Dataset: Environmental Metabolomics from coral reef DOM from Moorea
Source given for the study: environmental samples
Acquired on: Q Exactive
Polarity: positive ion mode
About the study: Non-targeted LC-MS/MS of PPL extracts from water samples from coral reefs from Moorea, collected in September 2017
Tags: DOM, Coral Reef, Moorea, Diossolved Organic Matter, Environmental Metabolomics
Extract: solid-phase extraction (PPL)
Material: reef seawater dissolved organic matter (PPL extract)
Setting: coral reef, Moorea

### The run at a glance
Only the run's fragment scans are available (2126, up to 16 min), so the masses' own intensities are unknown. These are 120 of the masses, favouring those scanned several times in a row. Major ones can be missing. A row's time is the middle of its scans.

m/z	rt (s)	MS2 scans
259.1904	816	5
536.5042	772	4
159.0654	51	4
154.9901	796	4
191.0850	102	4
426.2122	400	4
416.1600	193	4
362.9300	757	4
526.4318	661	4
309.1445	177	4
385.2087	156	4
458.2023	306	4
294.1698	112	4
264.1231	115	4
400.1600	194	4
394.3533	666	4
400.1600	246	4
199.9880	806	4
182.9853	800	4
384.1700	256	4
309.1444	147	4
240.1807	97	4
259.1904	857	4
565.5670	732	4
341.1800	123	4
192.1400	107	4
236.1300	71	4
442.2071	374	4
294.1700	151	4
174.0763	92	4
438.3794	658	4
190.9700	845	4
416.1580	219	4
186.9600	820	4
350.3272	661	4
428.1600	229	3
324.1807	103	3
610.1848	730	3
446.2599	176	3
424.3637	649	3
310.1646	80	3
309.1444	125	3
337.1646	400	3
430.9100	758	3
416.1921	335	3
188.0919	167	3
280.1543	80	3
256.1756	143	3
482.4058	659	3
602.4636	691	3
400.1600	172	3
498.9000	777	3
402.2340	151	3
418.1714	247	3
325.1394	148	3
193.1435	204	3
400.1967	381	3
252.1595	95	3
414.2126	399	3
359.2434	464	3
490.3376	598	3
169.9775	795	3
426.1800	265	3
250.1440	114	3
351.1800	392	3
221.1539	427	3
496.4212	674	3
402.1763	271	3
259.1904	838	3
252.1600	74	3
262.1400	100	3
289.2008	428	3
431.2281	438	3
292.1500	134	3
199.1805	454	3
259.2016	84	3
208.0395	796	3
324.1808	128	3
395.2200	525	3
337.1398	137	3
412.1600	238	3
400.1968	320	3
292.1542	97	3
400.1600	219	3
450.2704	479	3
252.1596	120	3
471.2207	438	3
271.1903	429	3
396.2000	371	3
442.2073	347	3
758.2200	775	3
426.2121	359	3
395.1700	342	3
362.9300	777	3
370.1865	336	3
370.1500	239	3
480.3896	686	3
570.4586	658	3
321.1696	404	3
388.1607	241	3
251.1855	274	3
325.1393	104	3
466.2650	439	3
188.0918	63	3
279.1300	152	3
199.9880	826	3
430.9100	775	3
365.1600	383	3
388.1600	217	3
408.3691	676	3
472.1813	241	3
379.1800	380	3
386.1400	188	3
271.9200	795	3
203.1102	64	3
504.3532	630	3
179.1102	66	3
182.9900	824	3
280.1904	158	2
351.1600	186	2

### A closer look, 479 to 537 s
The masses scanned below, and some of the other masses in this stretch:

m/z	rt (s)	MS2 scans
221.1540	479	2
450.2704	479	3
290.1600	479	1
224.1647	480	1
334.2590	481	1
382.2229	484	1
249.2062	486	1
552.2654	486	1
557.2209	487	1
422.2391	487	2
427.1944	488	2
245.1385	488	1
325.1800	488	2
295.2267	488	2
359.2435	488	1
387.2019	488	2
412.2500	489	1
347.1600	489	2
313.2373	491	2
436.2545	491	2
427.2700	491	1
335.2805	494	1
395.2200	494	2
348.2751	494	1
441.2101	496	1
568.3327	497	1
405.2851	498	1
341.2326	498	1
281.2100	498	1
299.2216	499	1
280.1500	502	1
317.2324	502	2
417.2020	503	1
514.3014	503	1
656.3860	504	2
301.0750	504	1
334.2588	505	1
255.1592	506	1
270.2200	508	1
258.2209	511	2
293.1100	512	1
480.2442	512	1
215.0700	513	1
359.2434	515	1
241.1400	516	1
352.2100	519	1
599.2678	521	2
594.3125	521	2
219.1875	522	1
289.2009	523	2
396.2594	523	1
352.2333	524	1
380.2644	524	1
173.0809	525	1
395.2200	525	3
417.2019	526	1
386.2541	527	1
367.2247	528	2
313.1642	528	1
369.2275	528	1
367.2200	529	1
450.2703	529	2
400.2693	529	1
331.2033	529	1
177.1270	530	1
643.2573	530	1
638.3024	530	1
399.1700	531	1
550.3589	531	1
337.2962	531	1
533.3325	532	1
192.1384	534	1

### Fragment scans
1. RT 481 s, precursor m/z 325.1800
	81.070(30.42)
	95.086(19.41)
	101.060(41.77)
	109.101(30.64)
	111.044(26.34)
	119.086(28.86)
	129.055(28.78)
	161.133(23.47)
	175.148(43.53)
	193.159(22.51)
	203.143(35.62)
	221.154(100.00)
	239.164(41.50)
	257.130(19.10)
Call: Ion formula probably C21H25O3+. A better scan would help confirm this. (p = 0.86).
Annotated peaks: 221.154 = C14H21O2+ | 203.143 = C14H19O+ | 193.159 = C13H21O+ | 175.148 = C13H19+ | 161.133 = C12H17+ | 129.055 = C6H9O3+ | 119.086 = C9H11+ | 111.044 = C6H7O2+ | 109.101 = C8H13+ | 101.060 = C5H9O2+ | 95.086 = C7H11+ | 81.070 = C6H9+

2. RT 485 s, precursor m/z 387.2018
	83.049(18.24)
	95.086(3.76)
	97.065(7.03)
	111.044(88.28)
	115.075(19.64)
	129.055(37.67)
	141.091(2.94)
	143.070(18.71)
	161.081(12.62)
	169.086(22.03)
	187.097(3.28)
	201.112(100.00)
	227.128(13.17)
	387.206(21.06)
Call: Ion formula probably C19H31O8+. (p = 0.85).
Annotated peaks: 387.206 = C19H31O8+ (precursor) | 227.128 = C12H19O4+ | 201.112 = C10H17O4+ | 169.086 = C9H13O3+ | 161.081 = C7H13O4+ | 143.070 = C7H11O3+ | 129.055 = C6H9O3+ | 115.075 = C6H11O2+ | 111.044 = C6H7O2+ | 97.065 = C6H9O+ | 83.049 = C5H7O+

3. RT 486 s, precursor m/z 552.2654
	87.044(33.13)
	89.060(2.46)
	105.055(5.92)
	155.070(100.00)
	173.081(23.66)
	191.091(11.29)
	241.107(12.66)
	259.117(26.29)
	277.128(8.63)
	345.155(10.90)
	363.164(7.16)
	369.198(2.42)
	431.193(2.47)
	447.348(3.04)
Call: Likely CC(O)CC(=O)OC(C)CC(=O)OC(C)CC(=O)OC(C)CC(=O)OC(C)CC(=O)OC(C)CC(=O)O (C24H38O13, [M+NH4]+). (p = 0.76). Class: Carboxylic acids and derivatives.
Ranked candidates for C24H38O13 [M+NH4]+: CC(O)CC(=O)OC(C)CC(=O)OC(C)CC(=O)OC(C)CC(=O)OC(C)CC(=O)OC(C)CC(=O)O, p=0.76 | none of these, p=0.24
Annotated peaks: 363.164 = C16H27O9+ | 345.155 = C16H25O8+ | 277.128 = C12H21O7+ | 259.117 = C12H19O6+ | 241.107 = C12H17O5+ | 191.091 = C8H15O5+ | 173.081 = C8H13O4+ | 155.070 = C8H11O3+ | 105.055 = C4H9O3+ | 87.044 = C4H7O2+

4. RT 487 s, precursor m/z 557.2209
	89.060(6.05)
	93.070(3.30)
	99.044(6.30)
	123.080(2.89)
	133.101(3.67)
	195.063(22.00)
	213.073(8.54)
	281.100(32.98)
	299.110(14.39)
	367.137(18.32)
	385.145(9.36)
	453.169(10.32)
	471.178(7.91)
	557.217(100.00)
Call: Elutes with scan 3, and together they fit one molecule, C24H38O13, as [M+NH4]+ there and [M+Na]+ here. From this scan alone: Fragments with one fitting formula: 133.101 C10H13+, 93.070 C7H9+, 89.060 C4H9O2+. Commonly read as 89.060 (polyethylene glycol unit), though other structures fit. Formula: undetermined. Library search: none.

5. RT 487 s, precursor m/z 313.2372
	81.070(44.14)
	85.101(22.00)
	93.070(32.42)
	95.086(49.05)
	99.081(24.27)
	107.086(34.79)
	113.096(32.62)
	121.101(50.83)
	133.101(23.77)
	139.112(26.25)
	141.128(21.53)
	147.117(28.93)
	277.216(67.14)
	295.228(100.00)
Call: Ion formula C18H33O4+; adduct and structure open. (p = 1.00).
Annotated peaks: 277.216 = C18H29O2+ (2 H2O lost) | 147.117 = C11H15+ | 141.128 = C9H17O+ | 139.112 = C9H15O+ | 133.101 = C10H13+ | 121.101 = C9H13+ | 113.096 = C7H13O+ | 107.086 = C8H11+ | 99.081 = C6H11O+ | 95.086 = C7H11+ | 93.070 = C7H9+ | 85.101 = C6H13+ | 81.070 = C6H9+

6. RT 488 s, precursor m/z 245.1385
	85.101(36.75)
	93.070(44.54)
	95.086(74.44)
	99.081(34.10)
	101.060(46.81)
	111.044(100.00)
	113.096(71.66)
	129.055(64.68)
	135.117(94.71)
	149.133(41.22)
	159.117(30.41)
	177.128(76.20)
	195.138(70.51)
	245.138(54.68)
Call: Ion formula probably C12H21O5+. (p = 0.90).
Annotated peaks: 245.138 = C12H21O5+ (precursor) | 149.133 = C11H17+ (CH4O5 lost) | 135.117 = C10H15+ | 129.055 = C6H9O3+ | 113.096 = C7H13O+ | 111.044 = C6H7O2+ | 101.060 = C5H9O2+ | 99.081 = C6H11O+ | 95.086 = C7H11+ | 93.070 = C7H9+ | 85.101 = C6H13+

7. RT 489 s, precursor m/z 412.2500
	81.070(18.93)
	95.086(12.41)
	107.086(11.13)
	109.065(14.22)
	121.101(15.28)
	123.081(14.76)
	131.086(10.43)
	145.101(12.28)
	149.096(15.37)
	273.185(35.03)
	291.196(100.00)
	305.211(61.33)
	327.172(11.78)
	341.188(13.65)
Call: Fragments with one fitting formula: 149.096 C10H13O+, 145.101 C11H13+, 131.086 C10H11+, 123.081 C8H11O+, 121.101 C9H13+, 109.065 C7H9O+, 107.086 C8H11+, 95.086 C7H11+, 81.070 C6H9+. Candidate ion formulas, none certain: C25H34NO4+ 0.13. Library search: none.

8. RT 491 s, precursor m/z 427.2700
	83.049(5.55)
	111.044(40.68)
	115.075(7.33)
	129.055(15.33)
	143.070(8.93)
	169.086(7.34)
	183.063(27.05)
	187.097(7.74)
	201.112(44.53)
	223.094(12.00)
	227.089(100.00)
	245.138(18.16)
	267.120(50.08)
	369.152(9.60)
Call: Fragments with one fitting formula: 143.070 C7H11O3+, 129.055 C6H9O3+, 115.075 C6H11O2+, 111.044 C6H7O2+, 83.049 C5H7O+. Formula: undetermined. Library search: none.

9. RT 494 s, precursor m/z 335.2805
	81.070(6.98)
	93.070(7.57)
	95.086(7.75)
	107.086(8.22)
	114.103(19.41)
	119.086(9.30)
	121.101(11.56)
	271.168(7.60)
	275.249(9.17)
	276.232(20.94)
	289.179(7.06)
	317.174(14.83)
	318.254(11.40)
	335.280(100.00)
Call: Ion formula probably C19H35N4O+. (p = 0.53).
Annotated peaks: 335.280 = C19H35N4O+ (precursor) | 318.254 = C19H32N3O+ (NH3 lost) | 276.232 = C18H30NO+ (CH5N3 lost) | 275.249 = C18H31N2+ (CH4N2O lost) | 121.101 = C9H13+ | 119.086 = C9H11+ | 114.103 = C5H12N3+ | 107.086 = C8H11+ | 95.086 = C7H11+ | 93.070 = C7H9+ | 81.070 = C6H9+

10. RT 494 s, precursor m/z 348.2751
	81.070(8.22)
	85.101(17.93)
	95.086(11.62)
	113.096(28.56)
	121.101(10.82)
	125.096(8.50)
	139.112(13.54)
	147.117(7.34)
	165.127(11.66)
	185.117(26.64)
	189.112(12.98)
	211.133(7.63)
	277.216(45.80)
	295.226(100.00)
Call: Tentatively the lipid FA 18:1;O3 (C18H34O5, [M+NH4]+). (p = 0.58).
Annotated peaks: 295.226 = C18H31O3+ (2 H2O + NH3 lost) | 277.216 = C18H29O2+ | 189.112 = C9H17O4+ | 185.117 = C10H17O3+ | 165.127 = C11H17O+ | 147.117 = C11H15+ | 139.112 = C9H15O+ | 125.096 = C8H13O+ | 121.101 = C9H13+ | 113.096 = C7H13O+ | 95.086 = C7H11+ | 85.101 = C6H13+ | 81.070 = C6H9+

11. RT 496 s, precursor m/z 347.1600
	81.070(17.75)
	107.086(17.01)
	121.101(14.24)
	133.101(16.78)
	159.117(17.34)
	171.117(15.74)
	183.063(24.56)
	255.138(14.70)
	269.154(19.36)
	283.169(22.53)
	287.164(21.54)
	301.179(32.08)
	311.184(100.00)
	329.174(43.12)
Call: Likely metal adduct ion. (p = 0.51)

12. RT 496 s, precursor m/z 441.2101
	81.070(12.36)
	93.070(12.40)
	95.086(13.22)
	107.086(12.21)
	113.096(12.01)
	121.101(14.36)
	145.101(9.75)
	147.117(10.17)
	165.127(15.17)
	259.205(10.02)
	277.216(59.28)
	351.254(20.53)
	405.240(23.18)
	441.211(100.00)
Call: Fragments with one fitting formula: 165.127 C11H17O+, 147.117 C11H15+, 145.101 C11H13+, 121.101 C9H13+, 113.096 C7H13O+, 107.086 C8H11+, 95.086 C7H11+, 93.070 C7H9+, 81.070 C6H9+. Formula: undetermined. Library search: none.

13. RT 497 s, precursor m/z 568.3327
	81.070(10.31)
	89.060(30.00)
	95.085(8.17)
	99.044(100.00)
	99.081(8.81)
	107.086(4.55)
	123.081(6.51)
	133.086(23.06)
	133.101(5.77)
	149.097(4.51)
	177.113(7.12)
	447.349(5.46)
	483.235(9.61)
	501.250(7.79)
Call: C26H50NO12+; most likely C26H46O12 as [M+NH4]+. No structure assigned. (p = 0.75).
Annotated peaks: 177.113 = C8H17O4+ | 149.097 = C10H13O+ | 133.101 = C10H13+ | 133.086 = C6H13O3+ | 123.081 = C8H11O+ | 107.086 = C8H11+ | 99.081 = C6H11O+ | 99.044 = C5H7O2+ | 95.085 = C7H11+ | 89.060 = C4H9O2+ | 81.070 = C6H9+

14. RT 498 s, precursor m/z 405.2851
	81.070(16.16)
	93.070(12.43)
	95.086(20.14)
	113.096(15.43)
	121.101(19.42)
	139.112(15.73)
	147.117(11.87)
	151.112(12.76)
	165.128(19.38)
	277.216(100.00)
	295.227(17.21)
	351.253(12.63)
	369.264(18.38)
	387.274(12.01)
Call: Tentatively the lipid MG 18:1;O3 (C21H40O7, [M+H]+). (p = 0.54).
Annotated peaks: 387.274 = C21H39O6+ (H2O lost) | 369.264 = C21H37O5+ (2 H2O lost) | 351.253 = C21H35O4+ (3 H2O lost) | 295.227 = C18H31O3+ | 277.216 = C18H29O2+ | 165.128 = C11H17O+ | 151.112 = C10H15O+ | 147.117 = C11H15+ | 139.112 = C9H15O+ | 121.101 = C9H13+ | 113.096 = C7H13O+ | 95.086 = C7H11+ | 93.070 = C7H9+ | 81.070 = C6H9+

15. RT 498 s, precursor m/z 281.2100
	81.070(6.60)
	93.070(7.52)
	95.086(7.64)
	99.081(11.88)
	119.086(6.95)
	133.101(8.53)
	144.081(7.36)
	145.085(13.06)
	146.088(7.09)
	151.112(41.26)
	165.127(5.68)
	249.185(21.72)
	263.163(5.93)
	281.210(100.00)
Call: Fragments with one fitting formula: 165.127 C11H17O+, 151.112 C10H15O+, 133.101 C10H13+, 119.086 C9H11+, 99.081 C6H11O+, 95.086 C7H11+, 93.070 C7H9+, 81.070 C6H9+. Formula: undetermined. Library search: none.

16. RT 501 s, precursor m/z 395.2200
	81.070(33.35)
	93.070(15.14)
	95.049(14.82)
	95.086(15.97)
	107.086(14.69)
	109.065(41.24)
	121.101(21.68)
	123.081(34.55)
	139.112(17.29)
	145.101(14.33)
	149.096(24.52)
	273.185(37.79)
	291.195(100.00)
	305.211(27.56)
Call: Fragments with one fitting formula: 149.096 C10H13O+, 145.101 C11H13+, 139.112 C9H15O+, 123.081 C8H11O+, 121.101 C9H13+, 109.065 C7H9O+, 107.086 C8H11+, 95.086 C7H11+, 95.049 C6H7O+, 93.070 C7H9+, 81.070 C6H9+. Formula: undetermined. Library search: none.

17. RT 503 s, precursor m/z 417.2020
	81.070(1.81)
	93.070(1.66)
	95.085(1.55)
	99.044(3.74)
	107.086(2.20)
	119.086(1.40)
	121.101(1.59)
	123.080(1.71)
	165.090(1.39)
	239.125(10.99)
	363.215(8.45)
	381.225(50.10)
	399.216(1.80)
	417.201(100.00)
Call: Precursor loses HCl to 381.225. Fragments with one fitting formula: 99.044 C5H7O2+. Formula: undetermined. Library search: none.

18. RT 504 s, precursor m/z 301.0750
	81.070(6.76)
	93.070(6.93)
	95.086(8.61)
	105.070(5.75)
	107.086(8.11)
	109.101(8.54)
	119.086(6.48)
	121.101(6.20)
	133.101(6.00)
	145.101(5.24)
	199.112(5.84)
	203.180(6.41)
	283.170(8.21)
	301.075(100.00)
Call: Ion formula probably C18H15NaOP+. This ion alone may not settle the call.

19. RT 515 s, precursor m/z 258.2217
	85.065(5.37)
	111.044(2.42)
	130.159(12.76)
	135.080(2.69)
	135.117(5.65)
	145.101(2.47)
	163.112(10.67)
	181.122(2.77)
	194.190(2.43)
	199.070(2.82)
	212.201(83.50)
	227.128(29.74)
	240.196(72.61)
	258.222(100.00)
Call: Fragments with one fitting formula: 135.117 C10H15+. Formula: undetermined. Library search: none.

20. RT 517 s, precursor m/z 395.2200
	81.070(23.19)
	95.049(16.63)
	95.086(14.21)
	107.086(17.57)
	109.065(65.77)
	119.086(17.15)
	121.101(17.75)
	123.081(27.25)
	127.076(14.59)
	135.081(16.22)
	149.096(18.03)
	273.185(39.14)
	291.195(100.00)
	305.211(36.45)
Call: Fragments with one fitting formula: 149.096 C10H13O+, 135.081 C9H11O+, 127.076 C7H11O2+, 123.081 C8H11O+, 121.101 C9H13+, 119.086 C9H11+, 109.065 C7H9O+, 107.086 C8H11+, 95.086 C7H11+, 95.049 C6H7O+, 81.070 C6H9+. Formula: undetermined. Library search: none.

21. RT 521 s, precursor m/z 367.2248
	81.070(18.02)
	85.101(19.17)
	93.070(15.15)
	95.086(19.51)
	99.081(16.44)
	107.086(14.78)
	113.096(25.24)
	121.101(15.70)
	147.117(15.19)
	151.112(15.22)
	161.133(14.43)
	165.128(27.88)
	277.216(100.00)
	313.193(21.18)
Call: Ion formula probably C18H36ClO5+. (p = 0.61).
Annotated peaks: 313.193 = C18H30ClO2+ (3 H2O lost) | 277.216 = C18H29O2+ | 165.128 = C11H17O+ | 161.133 = C12H17+ | 151.112 = C10H15O+ | 147.117 = C11H15+ | 121.101 = C9H13+ | 113.096 = C7H13O+ | 107.086 = C8H11+ | 99.081 = C6H11O+ | 95.086 = C7H11+ | 93.070 = C7H9+ | 85.101 = C6H13+ | 81.070 = C6H9+

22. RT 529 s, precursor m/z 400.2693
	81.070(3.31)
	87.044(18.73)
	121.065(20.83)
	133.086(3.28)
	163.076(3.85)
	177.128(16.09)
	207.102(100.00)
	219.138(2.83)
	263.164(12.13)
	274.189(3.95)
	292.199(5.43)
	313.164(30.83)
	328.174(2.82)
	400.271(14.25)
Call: Tentatively COCCOCCOCCOC(=O)CCc1cc(C)c(O)c(C(C)(C)C)c1 (C21H34O6, [M+NH4]+). (p = 0.53).
Ranked candidates for C21H34O6 [M+NH4]+: COCCOCCOCCOC(=O)CCc1cc(C)c(O)c(C(C)(C)C)c1, p=0.53 | none of these, p=0.47
Annotated peaks: 400.271 = C21H38NO6+ (precursor) | 313.164 = C16H25O6+ (C5H13N lost) | 207.102 = C12H15O3+ | 177.128 = C12H17O+ | 121.065 = C8H9O+ | 87.044 = C4H7O2+

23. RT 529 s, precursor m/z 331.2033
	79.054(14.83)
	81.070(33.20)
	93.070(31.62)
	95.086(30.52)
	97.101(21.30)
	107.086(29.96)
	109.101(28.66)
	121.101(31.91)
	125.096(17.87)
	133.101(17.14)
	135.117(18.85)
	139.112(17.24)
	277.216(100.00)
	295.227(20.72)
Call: Precursor loses HCl to 295.227. Fragments with one fitting formula: 139.112 C9H15O+, 135.117 C10H15+, 133.101 C10H13+, 125.096 C8H13O+, 121.101 C9H13+, 109.101 C8H13+, 107.086 C8H11+, 97.101 C7H13+, 95.086 C7H11+, 93.070 C7H9+, 81.070 C6H9+, 79.054 C6H7+. Formula: undetermined. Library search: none.

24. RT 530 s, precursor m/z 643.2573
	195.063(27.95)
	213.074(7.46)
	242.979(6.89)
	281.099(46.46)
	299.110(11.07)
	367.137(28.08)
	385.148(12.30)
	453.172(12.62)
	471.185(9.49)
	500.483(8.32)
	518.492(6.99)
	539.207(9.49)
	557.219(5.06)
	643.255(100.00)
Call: Tentatively CC(O)CC(=O)OC(C)CC(=O)OC(C)CC(=O)OC(C)CC(=O)OC(C)CC(=O)OC(C)CC(=O)OC(C)CC(=O)O (C28H44O15, [M+Na]+). (p = 0.52).
Ranked candidates for C28H44O15 [M+Na]+: CC(O)CC(=O)OC(C)CC(=O)OC(C)CC(=O)OC(C)CC(=O)OC(C)CC(=O)OC(C)CC(=O)OC(C)CC(=O)O, p=0.52 | none of these, p=0.48
Annotated peaks: 643.255 = C28H44NaO15+ (precursor) | 557.219 = C24H38NaO13+ (C4H6O2 lost) | 453.172 = C20H30NaO10+ | 367.137 = C16H24NaO8+ | 299.110 = C12H20NaO7+ | 281.099 = C12H18NaO6+ | 213.074 = C8H14NaO5+ | 195.063 = C8H12NaO4+

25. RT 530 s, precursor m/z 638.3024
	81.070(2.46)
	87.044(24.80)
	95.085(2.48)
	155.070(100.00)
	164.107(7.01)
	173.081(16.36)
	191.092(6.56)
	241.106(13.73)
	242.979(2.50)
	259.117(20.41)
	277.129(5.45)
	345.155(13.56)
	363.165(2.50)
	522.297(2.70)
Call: Comes out with scan 24, and together they fit one molecule, C28H44O15, as [M+Na]+ there and [M+NH4]+ here. Likely CC(O)CC(=O)OC(C)CC(=O)OC(C)CC(=O)OC(C)CC(=O)OC(C)CC(=O)OC(C)CC(=O)OC(C)CC(=O)O (C28H44O15, [M+NH4]+). (p = 0.73).
Ranked candidates for C28H44O15 [M+NH4]+: CC(O)CC(=O)OC(C)CC(=O)OC(C)CC(=O)OC(C)CC(=O)OC(C)CC(=O)OC(C)CC(=O)OC(C)CC(=O)O, p=0.73 | none of these, p=0.27
Annotated peaks: 345.155 = C16H25O8+ | 277.129 = C12H21O7+ | 259.117 = C12H19O6+ | 241.106 = C12H17O5+ | 191.092 = C8H15O5+ | 173.081 = C8H13O4+ | 164.107 = C10H14NO+ | 155.070 = C8H11O3+ | 87.044 = C4H7O2+

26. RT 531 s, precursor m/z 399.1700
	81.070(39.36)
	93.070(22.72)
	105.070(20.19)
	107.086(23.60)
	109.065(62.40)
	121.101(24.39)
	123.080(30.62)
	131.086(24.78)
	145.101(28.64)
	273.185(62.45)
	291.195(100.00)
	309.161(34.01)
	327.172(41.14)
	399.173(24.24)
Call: Fragments with one fitting formula: 145.101 C11H13+, 131.086 C10H11+, 123.080 C8H11O+, 121.101 C9H13+, 109.065 C7H9O+, 107.086 C8H11+, 105.070 C8H9+, 93.070 C7H9+, 81.070 C6H9+. Formula: undetermined. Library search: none.

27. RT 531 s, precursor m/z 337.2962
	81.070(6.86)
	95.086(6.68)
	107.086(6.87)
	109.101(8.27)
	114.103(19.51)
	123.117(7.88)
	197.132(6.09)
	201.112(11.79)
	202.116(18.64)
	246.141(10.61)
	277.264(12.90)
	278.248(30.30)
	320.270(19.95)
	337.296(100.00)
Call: Ion formula probably C19H37N4O+. (p = 0.57).
Annotated peaks: 337.296 = C19H37N4O+ (precursor) | 320.270 = C19H34N3O+ (NH3 lost) | 278.248 = C18H32NO+ (CH5N3 lost) | 277.264 = C18H33N2+ (CH4N2O lost) | 123.117 = C9H15+ | 114.103 = C5H12N3+ | 109.101 = C8H13+ | 107.086 = C8H11+ | 95.086 = C7H11+ | 81.070 = C6H9+

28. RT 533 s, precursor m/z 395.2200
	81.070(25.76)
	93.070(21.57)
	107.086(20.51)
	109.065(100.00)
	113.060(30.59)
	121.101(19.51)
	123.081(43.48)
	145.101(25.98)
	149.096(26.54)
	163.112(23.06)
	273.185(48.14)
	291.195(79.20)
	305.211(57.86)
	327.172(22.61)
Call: Fragments with one fitting formula: 163.112 C11H15O+, 149.096 C10H13O+, 145.101 C11H13+, 123.081 C8H11O+, 121.101 C9H13+, 113.060 C6H9O2+, 109.065 C7H9O+, 107.086 C8H11+, 93.070 C7H9+, 81.070 C6H9+. Formula: undetermined. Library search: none.

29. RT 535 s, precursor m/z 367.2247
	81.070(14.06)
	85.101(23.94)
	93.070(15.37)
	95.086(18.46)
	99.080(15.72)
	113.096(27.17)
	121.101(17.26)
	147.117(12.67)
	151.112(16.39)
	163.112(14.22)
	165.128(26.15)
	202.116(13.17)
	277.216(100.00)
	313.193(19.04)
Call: Ion formula probably C18H36ClO5+. (p = 0.61).
Annotated peaks: 313.193 = C18H30ClO2+ (3 H2O lost) | 277.216 = C18H29O2+ | 165.128 = C11H17O+ | 163.112 = C11H15O+ | 151.112 = C10H15O+ | 147.117 = C11H15+ | 121.101 = C9H13+ | 113.096 = C7H13O+ | 99.080 = C6H11O+ | 95.086 = C7H11+ | 93.070 = C7H9+ | 85.101 = C6H13+ | 81.070 = C6H9+

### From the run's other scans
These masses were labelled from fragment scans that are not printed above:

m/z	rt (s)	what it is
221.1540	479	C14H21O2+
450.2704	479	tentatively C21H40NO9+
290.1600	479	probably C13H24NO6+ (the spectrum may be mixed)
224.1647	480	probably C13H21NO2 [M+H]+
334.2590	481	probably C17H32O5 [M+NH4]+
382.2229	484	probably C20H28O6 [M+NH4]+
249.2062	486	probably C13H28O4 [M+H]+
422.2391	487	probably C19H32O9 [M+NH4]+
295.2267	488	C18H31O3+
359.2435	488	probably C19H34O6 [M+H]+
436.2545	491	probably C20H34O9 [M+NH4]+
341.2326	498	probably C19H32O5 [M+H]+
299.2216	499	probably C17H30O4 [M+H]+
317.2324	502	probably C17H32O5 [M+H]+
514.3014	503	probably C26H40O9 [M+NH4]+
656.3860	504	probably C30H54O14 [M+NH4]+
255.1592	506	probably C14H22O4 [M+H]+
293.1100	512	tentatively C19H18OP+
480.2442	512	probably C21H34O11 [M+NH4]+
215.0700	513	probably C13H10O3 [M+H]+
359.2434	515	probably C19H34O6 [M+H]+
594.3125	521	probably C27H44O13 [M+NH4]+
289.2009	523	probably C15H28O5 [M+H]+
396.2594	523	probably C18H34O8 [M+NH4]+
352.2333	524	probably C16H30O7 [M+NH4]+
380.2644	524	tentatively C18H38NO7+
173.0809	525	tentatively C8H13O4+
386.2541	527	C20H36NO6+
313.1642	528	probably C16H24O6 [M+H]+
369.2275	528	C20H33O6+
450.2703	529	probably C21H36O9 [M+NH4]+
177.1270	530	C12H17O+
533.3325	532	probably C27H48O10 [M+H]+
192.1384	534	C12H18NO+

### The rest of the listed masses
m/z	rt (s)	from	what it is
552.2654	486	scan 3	likely CC(O)CC(=O)OC(C)CC(=O)OC(C)CC(=O)OC(C)CC(=O)OC(C)CC(=O)OC(C)CC(=O)O, C24H38O13 [M+NH4]+, usually a lab contaminant
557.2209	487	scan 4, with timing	probably [M+Na]+ of the molecule that gives 552.2654 (C24H38O13), usually a lab contaminant
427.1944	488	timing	probably [M+Na]+ of the molecule that gives 422.2391 (C19H32O9)
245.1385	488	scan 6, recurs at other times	tentatively C12H21O5+ (perhaps background, or a peak's tail)
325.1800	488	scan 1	tentatively C21H25O3+
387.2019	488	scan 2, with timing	probably [M+H-H2O]+ of the molecule that gives 422.2391 (C19H32O9)
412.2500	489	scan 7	no label
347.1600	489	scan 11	probably a metal adduct ion
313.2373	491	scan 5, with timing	probably [M+H-H2O]+ of the molecule that gives 348.2751 (tentatively FA 18:1;O3)
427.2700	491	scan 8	no label
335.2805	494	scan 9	tentatively C19H35N4O+
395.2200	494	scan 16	no label
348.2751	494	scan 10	tentatively FA 18:1;O3, C18H34O5 [M+NH4]+
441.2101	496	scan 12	no label
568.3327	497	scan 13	probably C26H46O12 [M+NH4]+
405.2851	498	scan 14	tentatively MG 18:1;O3, C21H40O7 [M+H]+
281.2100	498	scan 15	no label
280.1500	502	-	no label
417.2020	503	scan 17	no label
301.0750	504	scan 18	tentatively C18H15NaOP+
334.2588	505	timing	probably [M+NH4]+ of the molecule that gives 317.2324 (C17H32O5)
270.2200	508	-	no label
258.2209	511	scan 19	no label
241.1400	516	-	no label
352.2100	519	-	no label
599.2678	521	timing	probably [M+Na]+ of the molecule that gives 594.3125 (C27H44O13)
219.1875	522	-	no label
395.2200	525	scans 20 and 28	no label
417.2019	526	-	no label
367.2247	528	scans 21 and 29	tentatively C18H36ClO5+
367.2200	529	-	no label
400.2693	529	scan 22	tentatively COCCOCCOCCOC(=O)CCc1cc(C)c(O)c(C(C)(C)C)c1, C21H34O6 [M+NH4]+, usually a lab contaminant
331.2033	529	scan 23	no label
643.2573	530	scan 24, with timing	probably [M+Na]+ of the molecule that gives 638.3024 (C28H44O15), usually a lab contaminant
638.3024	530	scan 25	likely CC(O)CC(=O)OC(C)CC(=O)OC(C)CC(=O)OC(C)CC(=O)OC(C)CC(=O)OC(C)CC(=O)OC(C)CC(=O)O, C28H44O15 [M+NH4]+, usually a lab contaminant
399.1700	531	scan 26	no label
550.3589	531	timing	probably [M+NH4]+ of the molecule that gives 533.3325 (C27H48O10)
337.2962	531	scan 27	tentatively C19H37N4O+

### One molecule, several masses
- At 486 s, 2 masses probably come from one molecule, likely CC(O)CC(=O)OC(C)CC(=O)OC(C)CC(=O)OC(C)CC(=O)OC(C)CC(=O)OC(C)CC(=O)O (C24H38O13), usually a lab contaminant: 552.2654 [M+NH4]+ and 557.2209 [M+Na]+.
- At 487 s, 3 masses probably come from one molecule, C19H32O9: 422.2391 [M+NH4]+, 427.1944 [M+Na]+ and 387.2019 [M+H-H2O]+.
- At 494 s, 2 masses probably come from one molecule, tentatively FA 18:1;O3 (C18H34O5): 348.2751 [M+NH4]+ and 313.2373 [M+H-H2O]+.
- At 502 s, 2 masses probably come from one molecule, C17H32O5: 317.2324 [M+H]+ and 334.2588 [M+NH4]+.
- At 521 s, 2 masses probably come from one molecule, C27H44O13: 594.3125 [M+NH4]+ and 599.2678 [M+Na]+.
- At 530 s, 2 masses probably come from one molecule, likely CC(O)CC(=O)OC(C)CC(=O)OC(C)CC(=O)OC(C)CC(=O)OC(C)CC(=O)OC(C)CC(=O)OC(C)CC(=O)O (C28H44O15), usually a lab contaminant: 638.3024 [M+NH4]+ and 643.2573 [M+Na]+.
- At 532 s, 2 masses probably come from one molecule, C27H48O10: 533.3325 [M+H]+ and 550.3589 [M+NH4]+.